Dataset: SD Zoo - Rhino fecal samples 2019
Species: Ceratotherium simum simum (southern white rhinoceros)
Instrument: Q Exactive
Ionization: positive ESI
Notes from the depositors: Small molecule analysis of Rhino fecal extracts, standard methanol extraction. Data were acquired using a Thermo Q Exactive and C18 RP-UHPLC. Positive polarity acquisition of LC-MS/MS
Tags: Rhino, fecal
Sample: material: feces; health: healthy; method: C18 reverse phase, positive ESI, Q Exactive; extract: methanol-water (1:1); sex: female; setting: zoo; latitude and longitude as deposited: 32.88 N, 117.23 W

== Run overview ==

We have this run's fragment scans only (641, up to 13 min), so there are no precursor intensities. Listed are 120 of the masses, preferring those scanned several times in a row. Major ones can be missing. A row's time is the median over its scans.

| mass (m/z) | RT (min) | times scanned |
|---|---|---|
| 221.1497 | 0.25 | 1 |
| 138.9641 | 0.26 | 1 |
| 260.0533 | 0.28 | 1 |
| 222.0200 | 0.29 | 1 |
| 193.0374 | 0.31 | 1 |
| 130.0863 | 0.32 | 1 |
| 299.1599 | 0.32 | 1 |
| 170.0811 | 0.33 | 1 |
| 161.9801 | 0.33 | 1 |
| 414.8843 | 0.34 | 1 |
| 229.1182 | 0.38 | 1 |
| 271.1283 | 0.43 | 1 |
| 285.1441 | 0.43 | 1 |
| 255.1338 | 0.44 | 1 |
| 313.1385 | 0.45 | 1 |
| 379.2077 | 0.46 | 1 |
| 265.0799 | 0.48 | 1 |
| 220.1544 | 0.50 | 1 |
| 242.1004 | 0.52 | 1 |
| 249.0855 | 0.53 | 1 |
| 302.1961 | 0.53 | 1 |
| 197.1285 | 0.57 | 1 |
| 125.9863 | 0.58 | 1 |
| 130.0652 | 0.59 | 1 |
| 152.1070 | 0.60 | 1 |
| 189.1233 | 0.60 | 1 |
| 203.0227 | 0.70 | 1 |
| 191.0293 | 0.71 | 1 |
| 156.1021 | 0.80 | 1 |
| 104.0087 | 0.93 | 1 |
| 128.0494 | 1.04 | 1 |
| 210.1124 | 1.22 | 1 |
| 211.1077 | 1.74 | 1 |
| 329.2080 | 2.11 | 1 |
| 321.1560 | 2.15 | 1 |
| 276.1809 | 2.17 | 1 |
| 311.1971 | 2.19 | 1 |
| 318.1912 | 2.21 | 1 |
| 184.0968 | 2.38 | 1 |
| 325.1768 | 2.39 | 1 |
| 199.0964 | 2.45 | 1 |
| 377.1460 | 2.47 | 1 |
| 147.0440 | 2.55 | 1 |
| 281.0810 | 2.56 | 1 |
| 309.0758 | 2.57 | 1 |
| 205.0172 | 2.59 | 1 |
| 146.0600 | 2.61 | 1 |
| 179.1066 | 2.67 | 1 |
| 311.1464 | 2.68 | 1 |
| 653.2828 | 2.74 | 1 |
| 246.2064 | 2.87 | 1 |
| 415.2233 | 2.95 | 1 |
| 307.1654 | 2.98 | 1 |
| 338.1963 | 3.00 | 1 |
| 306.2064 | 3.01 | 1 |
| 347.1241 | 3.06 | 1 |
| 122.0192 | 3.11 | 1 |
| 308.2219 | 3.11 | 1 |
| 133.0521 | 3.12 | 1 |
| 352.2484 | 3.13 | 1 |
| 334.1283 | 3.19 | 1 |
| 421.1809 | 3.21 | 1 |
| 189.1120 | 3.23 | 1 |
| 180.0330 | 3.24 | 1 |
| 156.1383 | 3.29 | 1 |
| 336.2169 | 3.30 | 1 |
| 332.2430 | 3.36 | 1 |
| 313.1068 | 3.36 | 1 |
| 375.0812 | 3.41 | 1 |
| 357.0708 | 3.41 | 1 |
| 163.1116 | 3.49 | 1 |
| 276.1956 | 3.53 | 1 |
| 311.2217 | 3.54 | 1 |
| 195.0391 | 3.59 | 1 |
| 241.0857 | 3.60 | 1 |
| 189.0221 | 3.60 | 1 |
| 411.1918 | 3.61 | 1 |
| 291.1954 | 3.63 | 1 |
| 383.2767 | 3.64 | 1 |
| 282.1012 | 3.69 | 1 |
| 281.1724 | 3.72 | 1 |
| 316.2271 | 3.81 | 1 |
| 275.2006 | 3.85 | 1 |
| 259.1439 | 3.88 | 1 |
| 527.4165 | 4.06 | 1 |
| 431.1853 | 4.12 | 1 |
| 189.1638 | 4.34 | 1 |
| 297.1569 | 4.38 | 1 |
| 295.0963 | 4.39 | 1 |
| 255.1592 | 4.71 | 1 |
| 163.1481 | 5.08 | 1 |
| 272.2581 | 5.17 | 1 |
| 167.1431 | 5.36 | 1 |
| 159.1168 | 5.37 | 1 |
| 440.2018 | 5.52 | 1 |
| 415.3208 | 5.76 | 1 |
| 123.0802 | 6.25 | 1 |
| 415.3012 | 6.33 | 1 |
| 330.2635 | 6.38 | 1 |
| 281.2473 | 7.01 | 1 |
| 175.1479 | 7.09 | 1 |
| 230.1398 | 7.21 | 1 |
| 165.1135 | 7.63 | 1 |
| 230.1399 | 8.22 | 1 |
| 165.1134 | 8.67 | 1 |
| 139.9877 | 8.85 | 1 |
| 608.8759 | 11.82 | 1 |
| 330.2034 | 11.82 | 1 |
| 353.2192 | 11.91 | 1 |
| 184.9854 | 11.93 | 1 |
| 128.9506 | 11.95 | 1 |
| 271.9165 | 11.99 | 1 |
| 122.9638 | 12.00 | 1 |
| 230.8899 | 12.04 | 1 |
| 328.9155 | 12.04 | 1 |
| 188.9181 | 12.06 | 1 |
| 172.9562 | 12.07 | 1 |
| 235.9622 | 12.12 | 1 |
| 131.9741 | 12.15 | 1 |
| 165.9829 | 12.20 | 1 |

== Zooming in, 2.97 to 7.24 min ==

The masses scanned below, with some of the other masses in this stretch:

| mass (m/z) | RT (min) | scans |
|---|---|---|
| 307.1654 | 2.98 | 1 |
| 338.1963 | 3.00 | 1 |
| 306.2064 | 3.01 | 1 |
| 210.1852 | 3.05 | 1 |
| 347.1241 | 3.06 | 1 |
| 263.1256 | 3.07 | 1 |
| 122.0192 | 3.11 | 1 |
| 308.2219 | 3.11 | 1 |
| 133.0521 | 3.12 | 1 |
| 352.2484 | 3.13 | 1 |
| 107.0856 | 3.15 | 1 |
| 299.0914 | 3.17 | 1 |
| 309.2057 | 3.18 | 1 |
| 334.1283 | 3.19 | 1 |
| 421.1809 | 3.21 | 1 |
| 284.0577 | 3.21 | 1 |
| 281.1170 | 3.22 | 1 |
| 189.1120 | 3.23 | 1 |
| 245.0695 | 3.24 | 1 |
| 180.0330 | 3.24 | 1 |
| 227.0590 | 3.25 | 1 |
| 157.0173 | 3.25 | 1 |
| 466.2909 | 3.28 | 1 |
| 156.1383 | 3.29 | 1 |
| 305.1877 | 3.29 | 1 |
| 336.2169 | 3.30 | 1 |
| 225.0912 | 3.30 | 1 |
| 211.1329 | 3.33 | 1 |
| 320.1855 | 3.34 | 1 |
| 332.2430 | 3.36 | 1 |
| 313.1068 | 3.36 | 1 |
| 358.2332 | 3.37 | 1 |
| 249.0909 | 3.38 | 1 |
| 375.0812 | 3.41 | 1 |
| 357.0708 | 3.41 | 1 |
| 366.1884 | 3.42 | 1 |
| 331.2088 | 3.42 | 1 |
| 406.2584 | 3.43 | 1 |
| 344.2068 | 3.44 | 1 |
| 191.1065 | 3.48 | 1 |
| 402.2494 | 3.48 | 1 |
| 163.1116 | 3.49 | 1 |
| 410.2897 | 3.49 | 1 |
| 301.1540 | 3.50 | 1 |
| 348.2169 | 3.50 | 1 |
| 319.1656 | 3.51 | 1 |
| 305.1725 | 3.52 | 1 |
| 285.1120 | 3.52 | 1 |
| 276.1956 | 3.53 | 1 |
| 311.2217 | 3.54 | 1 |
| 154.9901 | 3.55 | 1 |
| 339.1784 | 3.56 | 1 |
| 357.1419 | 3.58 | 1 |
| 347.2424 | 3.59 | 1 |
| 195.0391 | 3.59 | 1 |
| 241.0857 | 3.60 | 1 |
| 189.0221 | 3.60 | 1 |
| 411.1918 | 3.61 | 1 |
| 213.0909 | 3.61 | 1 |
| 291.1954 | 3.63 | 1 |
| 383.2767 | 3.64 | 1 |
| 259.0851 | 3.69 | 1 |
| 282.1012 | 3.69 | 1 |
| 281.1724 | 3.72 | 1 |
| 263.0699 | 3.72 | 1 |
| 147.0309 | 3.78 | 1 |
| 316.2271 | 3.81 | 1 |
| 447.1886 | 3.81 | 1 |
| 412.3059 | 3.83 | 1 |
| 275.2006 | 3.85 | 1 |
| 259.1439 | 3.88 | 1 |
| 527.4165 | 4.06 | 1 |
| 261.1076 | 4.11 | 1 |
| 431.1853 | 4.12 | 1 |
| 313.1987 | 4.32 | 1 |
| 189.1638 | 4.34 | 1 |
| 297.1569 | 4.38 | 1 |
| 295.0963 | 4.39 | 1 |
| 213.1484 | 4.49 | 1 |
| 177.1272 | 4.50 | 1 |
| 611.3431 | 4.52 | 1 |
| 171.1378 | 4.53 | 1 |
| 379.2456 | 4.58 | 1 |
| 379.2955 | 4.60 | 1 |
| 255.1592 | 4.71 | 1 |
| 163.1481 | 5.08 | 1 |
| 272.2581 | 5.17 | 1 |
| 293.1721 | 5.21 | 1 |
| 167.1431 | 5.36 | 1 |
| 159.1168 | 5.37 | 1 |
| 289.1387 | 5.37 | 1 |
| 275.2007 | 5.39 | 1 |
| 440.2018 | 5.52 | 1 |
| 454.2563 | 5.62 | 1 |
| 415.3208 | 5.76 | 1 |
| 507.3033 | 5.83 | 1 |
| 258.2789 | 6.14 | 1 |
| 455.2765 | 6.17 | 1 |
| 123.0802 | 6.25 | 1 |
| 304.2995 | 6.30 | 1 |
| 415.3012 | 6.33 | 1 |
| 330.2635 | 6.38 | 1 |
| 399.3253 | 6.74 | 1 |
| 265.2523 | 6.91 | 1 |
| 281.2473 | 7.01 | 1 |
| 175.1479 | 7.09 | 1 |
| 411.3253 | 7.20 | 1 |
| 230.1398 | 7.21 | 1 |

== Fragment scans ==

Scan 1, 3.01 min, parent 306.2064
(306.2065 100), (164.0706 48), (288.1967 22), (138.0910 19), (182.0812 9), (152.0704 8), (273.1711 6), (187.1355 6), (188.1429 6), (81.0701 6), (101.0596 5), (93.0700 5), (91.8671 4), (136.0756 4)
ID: Ion C18H28NO3+, likely [M+H]+ of C18H27NO3; structure open. (p = 0.81).
Peak formulas, by exact mass: 81.0701: C6H9+; 93.0700: C7H9+; 101.0596: C5H9O2+; 136.0756: C8H10NO+ (C10H18O2 lost); 138.0910: C8H12NO+ (C10H16O2 lost); 152.0704: C8H10NO2+ (C10H18O lost); 164.0706: C9H10NO2+ (C9H18O lost); 182.0812: C9H12NO3+ (C9H16 lost); 187.1355: C13H17N+•; 188.1429: C13H18N+ (C5H10O3 lost); 288.1967: C18H26NO2+ (H2O lost); 306.2065: C18H28NO3+ precursor

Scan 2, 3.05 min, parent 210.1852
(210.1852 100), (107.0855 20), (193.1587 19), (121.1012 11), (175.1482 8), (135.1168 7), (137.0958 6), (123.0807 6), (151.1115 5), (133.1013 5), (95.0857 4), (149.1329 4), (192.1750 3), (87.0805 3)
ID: Ion C13H24NO+, likely [M+H]+ of C13H23NO; structure open. (p = 0.70).
Peak formulas, by exact mass: 87.0805: C5H11O+ (C8H13N lost); 95.0857: C7H11+ (C6H13NO lost); 107.0855: C8H11+ (C5H13NO lost); 121.1012: C9H13+ (C4H11NO lost); 123.0807: C8H11O+ (C5H13N lost); 133.1013: C10H13+; 135.1168: C10H15+ (C3H9NO lost); 137.0958: C9H13O+ (C4H11N lost); 149.1329: C11H17+ (C2H7NO lost); 151.1115: C10H15O+ (C3H9N lost); 175.1482: C13H19+ (H2O + NH3 lost); 192.1750: C13H22N+ (H2O lost); 193.1587: C13H21O+ (NH3 lost); 210.1852: C13H24NO+ precursor

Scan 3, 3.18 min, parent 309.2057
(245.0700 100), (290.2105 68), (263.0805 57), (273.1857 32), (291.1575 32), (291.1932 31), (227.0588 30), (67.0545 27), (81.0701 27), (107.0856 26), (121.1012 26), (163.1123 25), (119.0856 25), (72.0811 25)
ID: Neutral losses: 2 H2O to 273.1857. By mass alone: 163.1123 C11H15O+, 121.1012 C9H13+, 119.0856 C9H11+, 107.0856 C8H11+, 81.0701 C6H9+, 72.0811 C4H10N+, 67.0545 C5H7+.

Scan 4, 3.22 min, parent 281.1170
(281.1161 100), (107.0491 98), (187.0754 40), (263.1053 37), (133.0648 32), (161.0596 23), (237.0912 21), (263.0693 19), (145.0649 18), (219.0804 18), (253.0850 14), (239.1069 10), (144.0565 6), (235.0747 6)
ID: Composition C18H17O3+; not identified further. (p = 1.00).
Peak formulas, by exact mass: 107.0491: C7H7O+ (C11H10O2 lost); 133.0648: C9H9O+ (C9H8O2 lost); 145.0649: C10H9O+ (C8H8O2 lost); 161.0596: C10H9O2+ (C8H8O lost); 187.0754: C12H11O2+ (C6H6O lost); 219.0804: C16H11O+ (C2H6O2 lost); 235.0747: C16H11O2+ (C2H6O lost); 237.0912: C16H13O2+ (C2H4O lost); 239.1069: C16H15O2+ (C2H2O lost); 253.0850: C16H13O3+ (C2H4 lost); 281.1161: C18H17O3+ precursor
Candidates, with the chance of each: 24% Enterolactone, O=C1OCC(Cc2cccc(O)c2)C1Cc1cccc(O)c1 as [M+H-H2O]+; 9% O=CC(=Cc1ccc(O)cc1)CC=Cc1ccc(O)cc1 as [M+H]+; 67% not listed

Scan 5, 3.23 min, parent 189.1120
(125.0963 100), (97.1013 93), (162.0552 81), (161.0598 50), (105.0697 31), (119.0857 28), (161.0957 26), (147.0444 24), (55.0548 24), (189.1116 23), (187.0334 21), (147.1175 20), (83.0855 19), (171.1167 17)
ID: Ion C9H17O4+, likely [M+H]+ of C9H16O4; structure open.

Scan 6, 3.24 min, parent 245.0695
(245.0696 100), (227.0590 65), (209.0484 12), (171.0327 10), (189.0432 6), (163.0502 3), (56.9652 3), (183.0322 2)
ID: Reads as metal adduct ion. (p = 0.92)

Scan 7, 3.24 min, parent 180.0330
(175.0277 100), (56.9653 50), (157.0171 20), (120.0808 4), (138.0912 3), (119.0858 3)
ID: Reads as calcium adduct ion (CaC7H10NO2+). (p = 0.60)

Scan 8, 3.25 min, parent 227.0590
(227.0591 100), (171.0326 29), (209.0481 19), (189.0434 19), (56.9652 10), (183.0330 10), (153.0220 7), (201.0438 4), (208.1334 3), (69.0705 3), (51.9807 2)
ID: Reads as metal adduct ion. (p = 0.97)

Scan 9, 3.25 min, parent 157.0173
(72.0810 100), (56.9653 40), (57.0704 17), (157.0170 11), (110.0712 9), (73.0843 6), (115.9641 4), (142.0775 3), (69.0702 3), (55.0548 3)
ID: Reads as inorganic or metal-containing ion. This scan alone may not settle the call. (p = 0.78)

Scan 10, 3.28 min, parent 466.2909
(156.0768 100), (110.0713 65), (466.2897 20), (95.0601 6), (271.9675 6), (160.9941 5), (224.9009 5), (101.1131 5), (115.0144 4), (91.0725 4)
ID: Best ion formula, uncertain: C24H40N3O6+. (p = 0.64).
Peak formulas, by exact mass: 95.0601: C5H7N2+; 110.0713: C5H8N3+; 115.0144: C3H3N2O3+; 156.0768: C6H10N3O2+; 466.2897: C24H40N3O6+ precursor

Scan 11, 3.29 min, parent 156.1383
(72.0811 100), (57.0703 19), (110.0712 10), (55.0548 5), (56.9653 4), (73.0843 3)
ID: Ion C9H18NO+, likely [M+H]+ of C9H17NO; structure open. (p = 0.70).
Peak formulas, by exact mass: 55.0548: C4H7+ (C5H11NO lost); 57.0703: C4H9+ (C5H9NO lost); 72.0811: C4H10N+ (C5H8O lost)

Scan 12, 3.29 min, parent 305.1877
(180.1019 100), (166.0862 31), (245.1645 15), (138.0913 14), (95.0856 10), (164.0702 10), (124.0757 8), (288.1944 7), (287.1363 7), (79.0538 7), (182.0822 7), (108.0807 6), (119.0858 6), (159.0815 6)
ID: By mass alone: 138.0913 C8H12NO+, 124.0757 C7H10NO+, 119.0858 C9H11+, 108.0807 C7H10N+, 95.0856 C7H11+, 79.0538 C6H7+.

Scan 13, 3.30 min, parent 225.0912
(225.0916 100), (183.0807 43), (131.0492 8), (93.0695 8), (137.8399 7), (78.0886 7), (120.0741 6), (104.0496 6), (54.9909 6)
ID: Best ion formula, uncertain: C15H13O2+. (p = 0.88).
Peak formulas, by exact mass: 93.0695: C7H9+ (C8H4O2 lost); 131.0492: C9H7O+ (C6H6O lost); 183.0807: C13H11O+ (C2H2O lost); 225.0916: C15H13O2+ precursor
Candidates for C15H12O2 [M+H]+, with the chance of each: 11% (2-methylacenaphthylen-1-yl) acetate, CC(=O)OC1=C(C)c2cccc3cccc1c23; 4% (2-phenylcyclohepta-1,3-dien-6-yn-1-yl) acetate, CC(=O)OC1=C(c2ccccc2)C=CCC#C1; 85% not listed

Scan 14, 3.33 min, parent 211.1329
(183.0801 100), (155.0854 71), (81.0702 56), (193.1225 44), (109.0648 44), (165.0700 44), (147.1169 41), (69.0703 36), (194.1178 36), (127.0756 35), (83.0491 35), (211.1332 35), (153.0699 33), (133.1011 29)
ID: Composition C12H19O3+; not identified further. (p = 1.00).
Peak formulas, by exact mass: 69.0703: C5H9+ (C7H10O3 lost); 81.0702: C6H9+ (C6H10O3 lost); 83.0491: C5H7O+ (C7H12O2 lost); 109.0648: C7H9O+ (C5H10O2 lost); 127.0756: C7H11O2+ (C5H8O lost); 133.1011: C10H13+ (C2H6O3 lost); 147.1169: C11H15+ (CH2O2 + H2O lost); 193.1225: C12H17O2+ (H2O lost); 211.1332: C12H19O3+ precursor

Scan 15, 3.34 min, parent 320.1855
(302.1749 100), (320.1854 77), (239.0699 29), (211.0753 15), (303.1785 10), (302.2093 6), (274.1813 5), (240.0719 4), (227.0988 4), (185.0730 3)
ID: Ion C18H26NO4+, likely [M+H]+ of C18H25NO4; structure open. (p = 0.74).
Peak formulas, by exact mass: 302.1749: C18H24NO3+ (H2O lost); 320.1854: C18H26NO4+ precursor

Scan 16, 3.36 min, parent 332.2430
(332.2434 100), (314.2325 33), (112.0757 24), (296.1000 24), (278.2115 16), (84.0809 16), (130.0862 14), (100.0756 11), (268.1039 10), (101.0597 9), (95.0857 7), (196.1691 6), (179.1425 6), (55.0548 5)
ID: Ion C17H34NO5+, likely [M+H]+ of C17H33NO5; structure open. (p = 0.97). Likely class: Fatty Acyls.
Peak formulas, by exact mass: 55.0548: C4H7+; 84.0809: C5H10N+; 95.0857: C7H11+; 100.0756: C5H10NO+; 101.0597: C5H9O2+; 112.0757: C6H10NO+; 130.0862: C6H12NO2+; 179.1425: C12H19O+; 196.1691: C12H22NO+ (C5H12O4 lost); 278.2115: C17H28NO2+ (3 H2O lost); 314.2325: C17H32NO4+ (H2O lost); 332.2434: C17H34NO5+ precursor
Candidates for C17H33NO5 [M+H]+, with the chance of each: 11% O=C(O)CCCCCCCCCC(O)CNCCCCC(=O)O (in silico); 89% not listed

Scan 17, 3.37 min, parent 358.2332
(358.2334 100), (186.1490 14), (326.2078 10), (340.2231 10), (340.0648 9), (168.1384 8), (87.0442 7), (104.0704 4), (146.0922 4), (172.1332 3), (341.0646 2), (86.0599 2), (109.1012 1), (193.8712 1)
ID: Best ion formula, uncertain: C17H32N3O5+. This scan alone may not settle the call. (p = 0.79).
Peak formulas, by exact mass: 86.0599: C4H8NO+; 87.0442: C4H7O2+; 104.0704: C4H10NO2+; 109.1012: C8H13+; 146.0922: C5H12N3O2+; 168.1384: C10H18NO+ (C7H14N2O4 lost); 172.1332: C9H18NO2+ (C8H14N2O3 lost); 186.1490: C10H20NO2+ (C7H12N2O3 lost); 326.2078: C16H28N3O4+ (CH4O lost); 340.2231: C17H30N3O4+ (H2O lost); 358.2334: C17H32N3O5+ precursor

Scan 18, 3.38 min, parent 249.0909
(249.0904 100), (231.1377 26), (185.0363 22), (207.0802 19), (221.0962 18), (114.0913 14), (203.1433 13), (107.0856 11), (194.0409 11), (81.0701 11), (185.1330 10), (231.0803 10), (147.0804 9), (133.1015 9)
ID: Composition C17H13O2+; not identified further. This scan alone may not settle the call.

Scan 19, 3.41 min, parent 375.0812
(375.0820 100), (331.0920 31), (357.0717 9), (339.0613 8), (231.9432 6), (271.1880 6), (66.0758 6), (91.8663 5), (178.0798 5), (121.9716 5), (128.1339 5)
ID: Candidate ion formulas, none certain: C17H15N2O8+, score 0.30. Neutral losses: H2O to 357.0717, 2 H2O to 339.0613, CO2 to 331.0920.

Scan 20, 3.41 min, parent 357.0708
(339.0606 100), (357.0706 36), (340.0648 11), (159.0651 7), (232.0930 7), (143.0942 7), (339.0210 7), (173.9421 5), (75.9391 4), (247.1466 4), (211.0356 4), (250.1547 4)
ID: Candidate ion formulas, none certain: C17H13N2O7+, score 0.41. Neutral losses: H2O to 339.0606. By mass alone: 159.0651 C7H11O4+.

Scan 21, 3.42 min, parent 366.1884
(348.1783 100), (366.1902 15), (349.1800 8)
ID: Best ion formula, uncertain: C17H29NNaO6+. This ion alone may not settle the call. (p = 0.52).
Peak formulas, by exact mass: 348.1783: C17H27NNaO5+ (H2O lost); 366.1902: C17H29NNaO6+ precursor

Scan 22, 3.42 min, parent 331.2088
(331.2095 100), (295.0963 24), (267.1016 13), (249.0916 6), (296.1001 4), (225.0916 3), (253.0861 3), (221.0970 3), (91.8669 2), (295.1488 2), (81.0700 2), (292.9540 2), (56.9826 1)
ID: Composition C15H32NaO6+; not identified further. This ion alone may not settle the call.

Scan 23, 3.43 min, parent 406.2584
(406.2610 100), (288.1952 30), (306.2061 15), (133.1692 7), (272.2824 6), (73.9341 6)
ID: Best ion formula, uncertain: C23H36NO5+. (p = 0.88).
Peak formulas, by exact mass: 288.1952: C18H26NO2+ (C5H10O3 lost); 306.2061: C18H28NO3+ (C5H8O2 lost); 406.2610: C23H36NO5+ precursor

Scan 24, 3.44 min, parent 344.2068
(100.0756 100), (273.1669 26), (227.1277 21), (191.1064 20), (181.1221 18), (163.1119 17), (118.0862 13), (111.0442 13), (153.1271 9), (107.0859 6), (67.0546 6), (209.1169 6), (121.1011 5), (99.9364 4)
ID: Ion C17H30NO6+, likely [M+H]+ of C17H29NO6; structure open. (p = 0.72).
Peak formulas, by exact mass: 67.0546: C5H7+; 100.0756: C5H10NO+; 107.0859: C8H11+; 111.0442: C6H7O2+; 118.0862: C5H12NO2+; 121.1011: C9H13+; 153.1271: C10H17O+ (C7H13NO5 lost); 163.1119: C11H15O+ (C6H15NO5 lost); 181.1221: C11H17O2+ (C6H13NO4 lost); 209.1169: C12H17O3+ (C5H13NO3 lost); 227.1277: C12H19O4+ (C5H11NO2 lost)

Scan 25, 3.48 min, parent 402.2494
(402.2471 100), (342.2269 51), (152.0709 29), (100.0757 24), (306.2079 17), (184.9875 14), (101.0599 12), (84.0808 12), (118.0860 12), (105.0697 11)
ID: Ion C20H36NO7+, likely [M+H]+ of C20H35NO7; structure open. This scan alone may not settle the call. (p = 0.78).
Peak formulas, by exact mass: 84.0808: C5H10N+; 100.0757: C5H10NO+; 101.0599: C5H9O2+; 105.0697: C8H9+; 118.0860: C5H12NO2+; 152.0709: C8H10NO2+; 342.2269: C18H32NO5+ (C2H4O2 lost); 402.2471: C20H36NO7+ precursor

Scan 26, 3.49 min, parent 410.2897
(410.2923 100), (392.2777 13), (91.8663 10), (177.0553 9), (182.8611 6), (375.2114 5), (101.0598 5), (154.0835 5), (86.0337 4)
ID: Best ion formula, uncertain: C23H40NO5+.

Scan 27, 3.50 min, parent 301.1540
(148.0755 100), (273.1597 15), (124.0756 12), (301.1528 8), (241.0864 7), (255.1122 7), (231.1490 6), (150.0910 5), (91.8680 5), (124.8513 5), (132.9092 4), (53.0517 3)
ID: Composition C17H21N2O3+; not identified further. (p = 1.00).
Peak formulas, by exact mass: 124.0756: C7H10NO+ (C10H11NO2 lost); 148.0755: C9H10NO+ (C8H11NO2 lost); 150.0910: C9H12NO+ (C8H9NO2 lost); 231.1490: C14H19N2O+ (C3H2O2 lost); 241.0864: C15H13O3+ (C2H8N2 lost); 255.1122: C15H15N2O2+ (C2H6O lost); 273.1597: C16H21N2O2+ (CO lost); 301.1528: C17H21N2O3+ precursor

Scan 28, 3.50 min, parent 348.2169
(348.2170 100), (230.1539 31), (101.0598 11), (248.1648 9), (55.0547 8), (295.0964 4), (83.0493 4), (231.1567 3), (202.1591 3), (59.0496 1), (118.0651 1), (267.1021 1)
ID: Best ion formula, uncertain: C20H30NO4+. (p = 0.89).
Peak formulas, by exact mass: 55.0547: C4H7+; 59.0496: C3H7O+; 83.0493: C5H7O+; 101.0598: C5H9O2+; 202.1591: C14H20N+ (C6H10O4 lost); 230.1539: C15H20NO+ (C5H10O3 lost); 248.1648: C15H22NO2+ (C5H8O2 lost); 348.2170: C20H30NO4+ precursor
Candidates for C20H30NO4 [M]+, with the chance of each: 13% O=C(O)CCCCCCCC=Cc1cccc[n+]1CCCCC(=O)O (in silico); 4% O=C(O)CCCCCCCC=Cc1ccc[n+](CCCCC(=O)O)c1 (in silico); 83% not listed

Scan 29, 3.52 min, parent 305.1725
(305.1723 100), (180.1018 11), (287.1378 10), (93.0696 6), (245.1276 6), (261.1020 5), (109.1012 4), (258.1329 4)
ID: Best ion formula, uncertain: C16H26NaO4+. This ion alone may not settle the call.

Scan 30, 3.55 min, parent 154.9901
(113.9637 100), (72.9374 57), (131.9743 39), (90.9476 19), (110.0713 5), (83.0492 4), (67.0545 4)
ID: Reads as inorganic or metal-containing ion. (p = 0.80)

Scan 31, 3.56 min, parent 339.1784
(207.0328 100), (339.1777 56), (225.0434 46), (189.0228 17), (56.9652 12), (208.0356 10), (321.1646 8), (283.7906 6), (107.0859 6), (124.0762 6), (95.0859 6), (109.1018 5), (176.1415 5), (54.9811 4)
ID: Reads as siloxane background ion. (p = 0.95)

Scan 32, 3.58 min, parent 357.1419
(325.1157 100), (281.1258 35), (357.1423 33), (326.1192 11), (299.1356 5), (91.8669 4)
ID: Ion C17H22N2NaO5+, likely [M+Na]+ of C17H22N2O5; structure open. (p = 0.80). Likely class: Carboxylic acids and derivatives.
Peak formulas, by exact mass: 281.1258: C15H18N2NaO2+ (C2H4O3 lost); 299.1356: C15H20N2NaO3+ (C2H2O2 lost); 325.1157: C16H18N2NaO4+ (CH4O lost); 357.1423: C17H22N2NaO5+ precursor

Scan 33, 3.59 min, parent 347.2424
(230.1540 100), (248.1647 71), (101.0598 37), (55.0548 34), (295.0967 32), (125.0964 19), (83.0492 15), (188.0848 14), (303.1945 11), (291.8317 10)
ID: Best ion formula, uncertain: C18H35O6+. This scan alone may not settle the call. Some main peaks are unassigned, so the spectrum may be mixed.

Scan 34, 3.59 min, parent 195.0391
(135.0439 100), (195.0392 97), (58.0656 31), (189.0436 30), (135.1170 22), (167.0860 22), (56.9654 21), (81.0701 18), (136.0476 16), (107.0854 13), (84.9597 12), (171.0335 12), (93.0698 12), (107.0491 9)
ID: No confident match or formula.

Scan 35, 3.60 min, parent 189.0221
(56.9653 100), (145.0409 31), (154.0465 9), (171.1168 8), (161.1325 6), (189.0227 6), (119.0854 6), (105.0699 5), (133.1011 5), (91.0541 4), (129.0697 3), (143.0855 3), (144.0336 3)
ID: No annotation.

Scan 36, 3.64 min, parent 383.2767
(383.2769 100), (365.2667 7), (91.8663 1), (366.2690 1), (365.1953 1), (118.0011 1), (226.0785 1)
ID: Ion C20H40NaO5+, likely [M+Na]+ of C20H40O5; structure open. (p = 0.96).
Peak formulas, by exact mass: 365.2667: C20H38NaO4+ (H2O lost); 383.2769: C20H40NaO5+ precursor

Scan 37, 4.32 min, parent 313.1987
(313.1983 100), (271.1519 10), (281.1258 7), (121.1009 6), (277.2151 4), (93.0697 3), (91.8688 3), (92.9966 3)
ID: Ion C15H30NaO5+, likely [M+Na]+ of C15H30O5; structure open. This ion alone may not settle the call. (p = 0.91).
Peak formulas, by exact mass: 93.0697: C7H9+; 121.1009: C9H13+; 271.1519: C12H24NaO5+ (C3H6 lost); 313.1983: C15H30NaO5+ precursor

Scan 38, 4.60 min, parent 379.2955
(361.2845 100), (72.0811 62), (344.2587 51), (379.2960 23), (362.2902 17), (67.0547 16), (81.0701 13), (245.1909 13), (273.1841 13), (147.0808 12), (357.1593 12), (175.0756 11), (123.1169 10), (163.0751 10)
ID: Ion C22H39N2O3+, likely [M+H]+ of C22H38N2O3; structure open. (p = 0.89).
Peak formulas, by exact mass: 67.0547: C5H7+; 72.0811: C4H10N+; 81.0701: C6H9+; 123.1169: C9H15+; 147.0808: C10H11O+; 163.0751: C10H11O2+; 175.0756: C11H11O2+; 245.1909: C17H25O+ (C5H14N2O2 lost); 344.2587: C22H34NO2+ (H2O + NH3 lost); 361.2845: C22H37N2O2+ (H2O lost); 379.2960: C22H39N2O3+ precursor

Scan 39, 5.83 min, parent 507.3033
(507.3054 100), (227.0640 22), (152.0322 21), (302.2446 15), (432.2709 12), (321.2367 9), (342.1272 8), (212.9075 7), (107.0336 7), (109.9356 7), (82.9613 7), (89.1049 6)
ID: Ion C25H44N2NaO7+, likely [M+Na]+ of C25H44N2O7; structure open. (p = 0.91). Likely class: Carboxylic acids and derivatives.
Peak formulas, by exact mass: 107.0336: C3H7O4+; 152.0322: C5H7NNaO3+; 227.0640: C7H12N2NaO5+; 302.2446: C18H33NNaO+; 432.2709: C23H39NNaO5+ (C2H5NO2 lost); 507.3054: C25H44N2NaO7+ precursor
Candidates for C25H44N2O7 [M+Na]+, with the chance of each: 43% O=CCCCCCCCCCCCCCCCCC(=O)NC(CCC(=O)NCC(=O)O)C(=O)O; 57% not listed

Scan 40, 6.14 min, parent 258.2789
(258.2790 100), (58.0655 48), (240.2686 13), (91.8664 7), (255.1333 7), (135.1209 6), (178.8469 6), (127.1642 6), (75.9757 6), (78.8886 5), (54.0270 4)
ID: Composition C16H36NO+; not identified further. (p = 0.98).
Peak formulas, by exact mass: 58.0655: C3H8N+; 240.2686: C16H34N+ (H2O lost); 258.2790: C16H36NO+ precursor
Candidates for C16H35NO [M+H]+, with the chance of each: 17% 14-(dimethylamino)tetradecan-2-ol, CC(O)CCCCCCCCCCCCN(C)C; 11% 1-(dimethylamino)tetradecan-3-ol, CCCCCCCCCCCC(O)CCN(C)C; 72% not listed

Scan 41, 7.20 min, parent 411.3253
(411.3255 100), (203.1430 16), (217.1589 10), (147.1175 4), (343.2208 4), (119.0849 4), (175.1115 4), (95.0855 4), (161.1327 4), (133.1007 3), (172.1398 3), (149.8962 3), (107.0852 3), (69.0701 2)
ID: Composition C28H43O2+; not identified further. (p = 1.00).
Peak formulas, by exact mass: 69.0701: C5H9+; 95.0855: C7H11+; 107.0852: C8H11+; 119.0849: C9H11+; 133.1007: C10H13+; 147.1175: C11H15+; 161.1327: C12H17+; 175.1115: C12H15O+; 203.1430: C14H19O+; 217.1589: C15H21O+ (C13H22O lost); 411.3255: C28H43O2+ precursor

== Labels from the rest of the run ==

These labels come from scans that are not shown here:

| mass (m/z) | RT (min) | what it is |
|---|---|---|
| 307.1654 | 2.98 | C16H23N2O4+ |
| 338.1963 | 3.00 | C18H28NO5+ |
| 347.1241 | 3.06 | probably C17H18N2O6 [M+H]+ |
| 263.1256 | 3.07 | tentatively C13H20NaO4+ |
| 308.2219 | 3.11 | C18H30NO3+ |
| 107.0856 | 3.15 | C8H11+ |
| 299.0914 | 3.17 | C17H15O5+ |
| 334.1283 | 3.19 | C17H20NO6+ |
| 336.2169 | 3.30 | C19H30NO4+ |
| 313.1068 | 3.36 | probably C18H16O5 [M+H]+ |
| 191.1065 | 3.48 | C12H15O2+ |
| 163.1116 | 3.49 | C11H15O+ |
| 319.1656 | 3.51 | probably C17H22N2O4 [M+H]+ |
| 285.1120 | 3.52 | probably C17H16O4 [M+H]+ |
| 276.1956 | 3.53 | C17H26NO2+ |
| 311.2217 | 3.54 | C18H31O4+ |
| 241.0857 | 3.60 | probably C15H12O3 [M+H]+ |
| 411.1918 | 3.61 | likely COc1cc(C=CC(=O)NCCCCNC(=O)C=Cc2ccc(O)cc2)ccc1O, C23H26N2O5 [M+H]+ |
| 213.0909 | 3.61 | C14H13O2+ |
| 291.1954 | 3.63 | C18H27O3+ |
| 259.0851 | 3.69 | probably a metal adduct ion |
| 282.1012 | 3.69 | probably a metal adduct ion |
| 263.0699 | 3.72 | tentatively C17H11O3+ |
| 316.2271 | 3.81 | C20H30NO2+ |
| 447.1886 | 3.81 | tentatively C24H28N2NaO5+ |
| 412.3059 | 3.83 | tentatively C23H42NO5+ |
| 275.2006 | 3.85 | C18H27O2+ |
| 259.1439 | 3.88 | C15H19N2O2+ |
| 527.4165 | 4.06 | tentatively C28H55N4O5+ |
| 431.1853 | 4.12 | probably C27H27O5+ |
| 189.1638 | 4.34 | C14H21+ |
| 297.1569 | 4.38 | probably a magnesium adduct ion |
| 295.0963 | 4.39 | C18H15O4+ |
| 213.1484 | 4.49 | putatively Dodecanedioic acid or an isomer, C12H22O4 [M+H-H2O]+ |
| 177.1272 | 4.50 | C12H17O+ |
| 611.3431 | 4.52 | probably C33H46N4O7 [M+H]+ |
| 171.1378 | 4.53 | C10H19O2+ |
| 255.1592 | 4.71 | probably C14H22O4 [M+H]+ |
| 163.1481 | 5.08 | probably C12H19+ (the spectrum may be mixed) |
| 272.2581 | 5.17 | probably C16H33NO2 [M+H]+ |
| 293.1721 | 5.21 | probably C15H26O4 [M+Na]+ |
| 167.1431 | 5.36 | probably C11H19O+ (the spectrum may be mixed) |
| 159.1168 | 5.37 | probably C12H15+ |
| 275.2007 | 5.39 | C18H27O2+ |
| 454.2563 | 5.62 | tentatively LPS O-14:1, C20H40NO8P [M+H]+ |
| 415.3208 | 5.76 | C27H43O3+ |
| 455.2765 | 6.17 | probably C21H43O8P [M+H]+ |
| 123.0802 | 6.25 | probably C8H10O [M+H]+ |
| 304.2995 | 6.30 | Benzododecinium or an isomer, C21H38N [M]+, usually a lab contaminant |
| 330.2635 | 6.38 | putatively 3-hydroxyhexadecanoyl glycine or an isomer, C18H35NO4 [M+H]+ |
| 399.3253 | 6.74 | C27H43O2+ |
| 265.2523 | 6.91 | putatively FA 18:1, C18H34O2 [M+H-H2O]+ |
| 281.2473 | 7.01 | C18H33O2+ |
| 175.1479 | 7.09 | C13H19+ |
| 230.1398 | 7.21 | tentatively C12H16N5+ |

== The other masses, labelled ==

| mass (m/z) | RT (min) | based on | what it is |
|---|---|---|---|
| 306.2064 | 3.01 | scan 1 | probably C18H27NO3 [M+H]+ |
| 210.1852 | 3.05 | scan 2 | probably C13H23NO [M+H]+ |
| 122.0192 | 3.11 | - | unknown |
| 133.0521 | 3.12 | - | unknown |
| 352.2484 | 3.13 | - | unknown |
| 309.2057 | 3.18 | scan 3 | unknown |
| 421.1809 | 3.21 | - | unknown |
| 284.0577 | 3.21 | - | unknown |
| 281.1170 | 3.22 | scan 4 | C18H17O3+ |
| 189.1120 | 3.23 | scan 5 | probably C9H16O4 [M+H]+ |
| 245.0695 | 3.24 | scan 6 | probably a metal adduct ion |
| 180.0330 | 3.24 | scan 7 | probably a calcium adduct ion |
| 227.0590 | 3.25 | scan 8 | probably a metal adduct ion |
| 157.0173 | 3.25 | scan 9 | probably an inorganic or metal-containing ion |
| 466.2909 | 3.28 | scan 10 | tentatively C24H40N3O6+ |
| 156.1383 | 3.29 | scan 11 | probably C9H17NO [M+H]+ |
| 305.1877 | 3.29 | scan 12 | unknown |
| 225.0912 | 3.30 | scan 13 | tentatively C15H13O2+ |
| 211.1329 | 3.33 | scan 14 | C12H19O3+ |
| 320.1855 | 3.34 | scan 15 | probably C18H25NO4 [M+H]+ |
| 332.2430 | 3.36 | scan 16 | probably C17H33NO5 [M+H]+ |
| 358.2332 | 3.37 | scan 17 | tentatively C17H32N3O5+ |
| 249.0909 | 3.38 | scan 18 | probably C17H13O2+ |
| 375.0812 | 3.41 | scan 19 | unknown |
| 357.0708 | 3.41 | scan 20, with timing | probably [M+2Na-H]+ of the molecule that gives 313.1068 (C18H16O5) |
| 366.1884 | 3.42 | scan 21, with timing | probably [M+Na]+ of the molecule that gives 344.2068 (C17H29NO6) |
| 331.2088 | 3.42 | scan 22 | probably C15H32NaO6+ |
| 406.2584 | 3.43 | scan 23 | tentatively C23H36NO5+ |
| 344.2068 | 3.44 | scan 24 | probably C17H29NO6 [M+H]+ |
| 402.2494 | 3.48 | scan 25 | probably C20H35NO7 [M+H]+ |
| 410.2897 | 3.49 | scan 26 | tentatively C23H40NO5+ |
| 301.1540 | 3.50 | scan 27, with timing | probably [M+H-H2O]+ of the molecule that gives 319.1656 (C17H22N2O4) |
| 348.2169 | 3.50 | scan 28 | tentatively C20H30NO4+ |
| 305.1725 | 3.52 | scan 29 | tentatively C16H26NaO4+ |
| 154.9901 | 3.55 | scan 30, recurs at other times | probably an inorganic or metal-containing ion (perhaps background, or a peak's tail) |
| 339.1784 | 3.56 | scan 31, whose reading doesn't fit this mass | unknown |
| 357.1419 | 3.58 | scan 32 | probably C17H22N2O5 [M+Na]+ |
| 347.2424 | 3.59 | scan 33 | tentatively C18H35O6+ (the spectrum may be mixed) |
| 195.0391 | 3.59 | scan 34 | unknown |
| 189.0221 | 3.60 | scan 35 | unknown |
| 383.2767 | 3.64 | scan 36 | probably C20H40O5 [M+Na]+ |
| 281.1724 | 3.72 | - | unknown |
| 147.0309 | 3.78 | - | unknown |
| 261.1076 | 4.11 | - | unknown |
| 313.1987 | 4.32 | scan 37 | probably C15H30O5 [M+Na]+ |
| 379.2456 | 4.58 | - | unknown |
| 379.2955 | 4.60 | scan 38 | probably C22H38N2O3 [M+H]+ |
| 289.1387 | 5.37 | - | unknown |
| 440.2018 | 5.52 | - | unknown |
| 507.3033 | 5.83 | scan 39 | probably C25H44N2O7 [M+Na]+ |
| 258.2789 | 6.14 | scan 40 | C16H36NO+ |
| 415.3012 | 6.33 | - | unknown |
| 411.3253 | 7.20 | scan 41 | C28H43O2+ |

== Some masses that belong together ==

- At 3.36 min, 2 masses probably come from one molecule, C18H16O5: 313.1068 [M+H]+ and 357.0708 [M+2Na-H]+.
- At 3.44 min, 2 masses probably come from one molecule, C17H29NO6: 344.2068 [M+H]+ and 366.1884 [M+Na]+.
- At 3.51 min, 2 masses probably come from one molecule, C17H22N2O4: 319.1656 [M+H]+ and 301.1540 [M+H-H2O]+.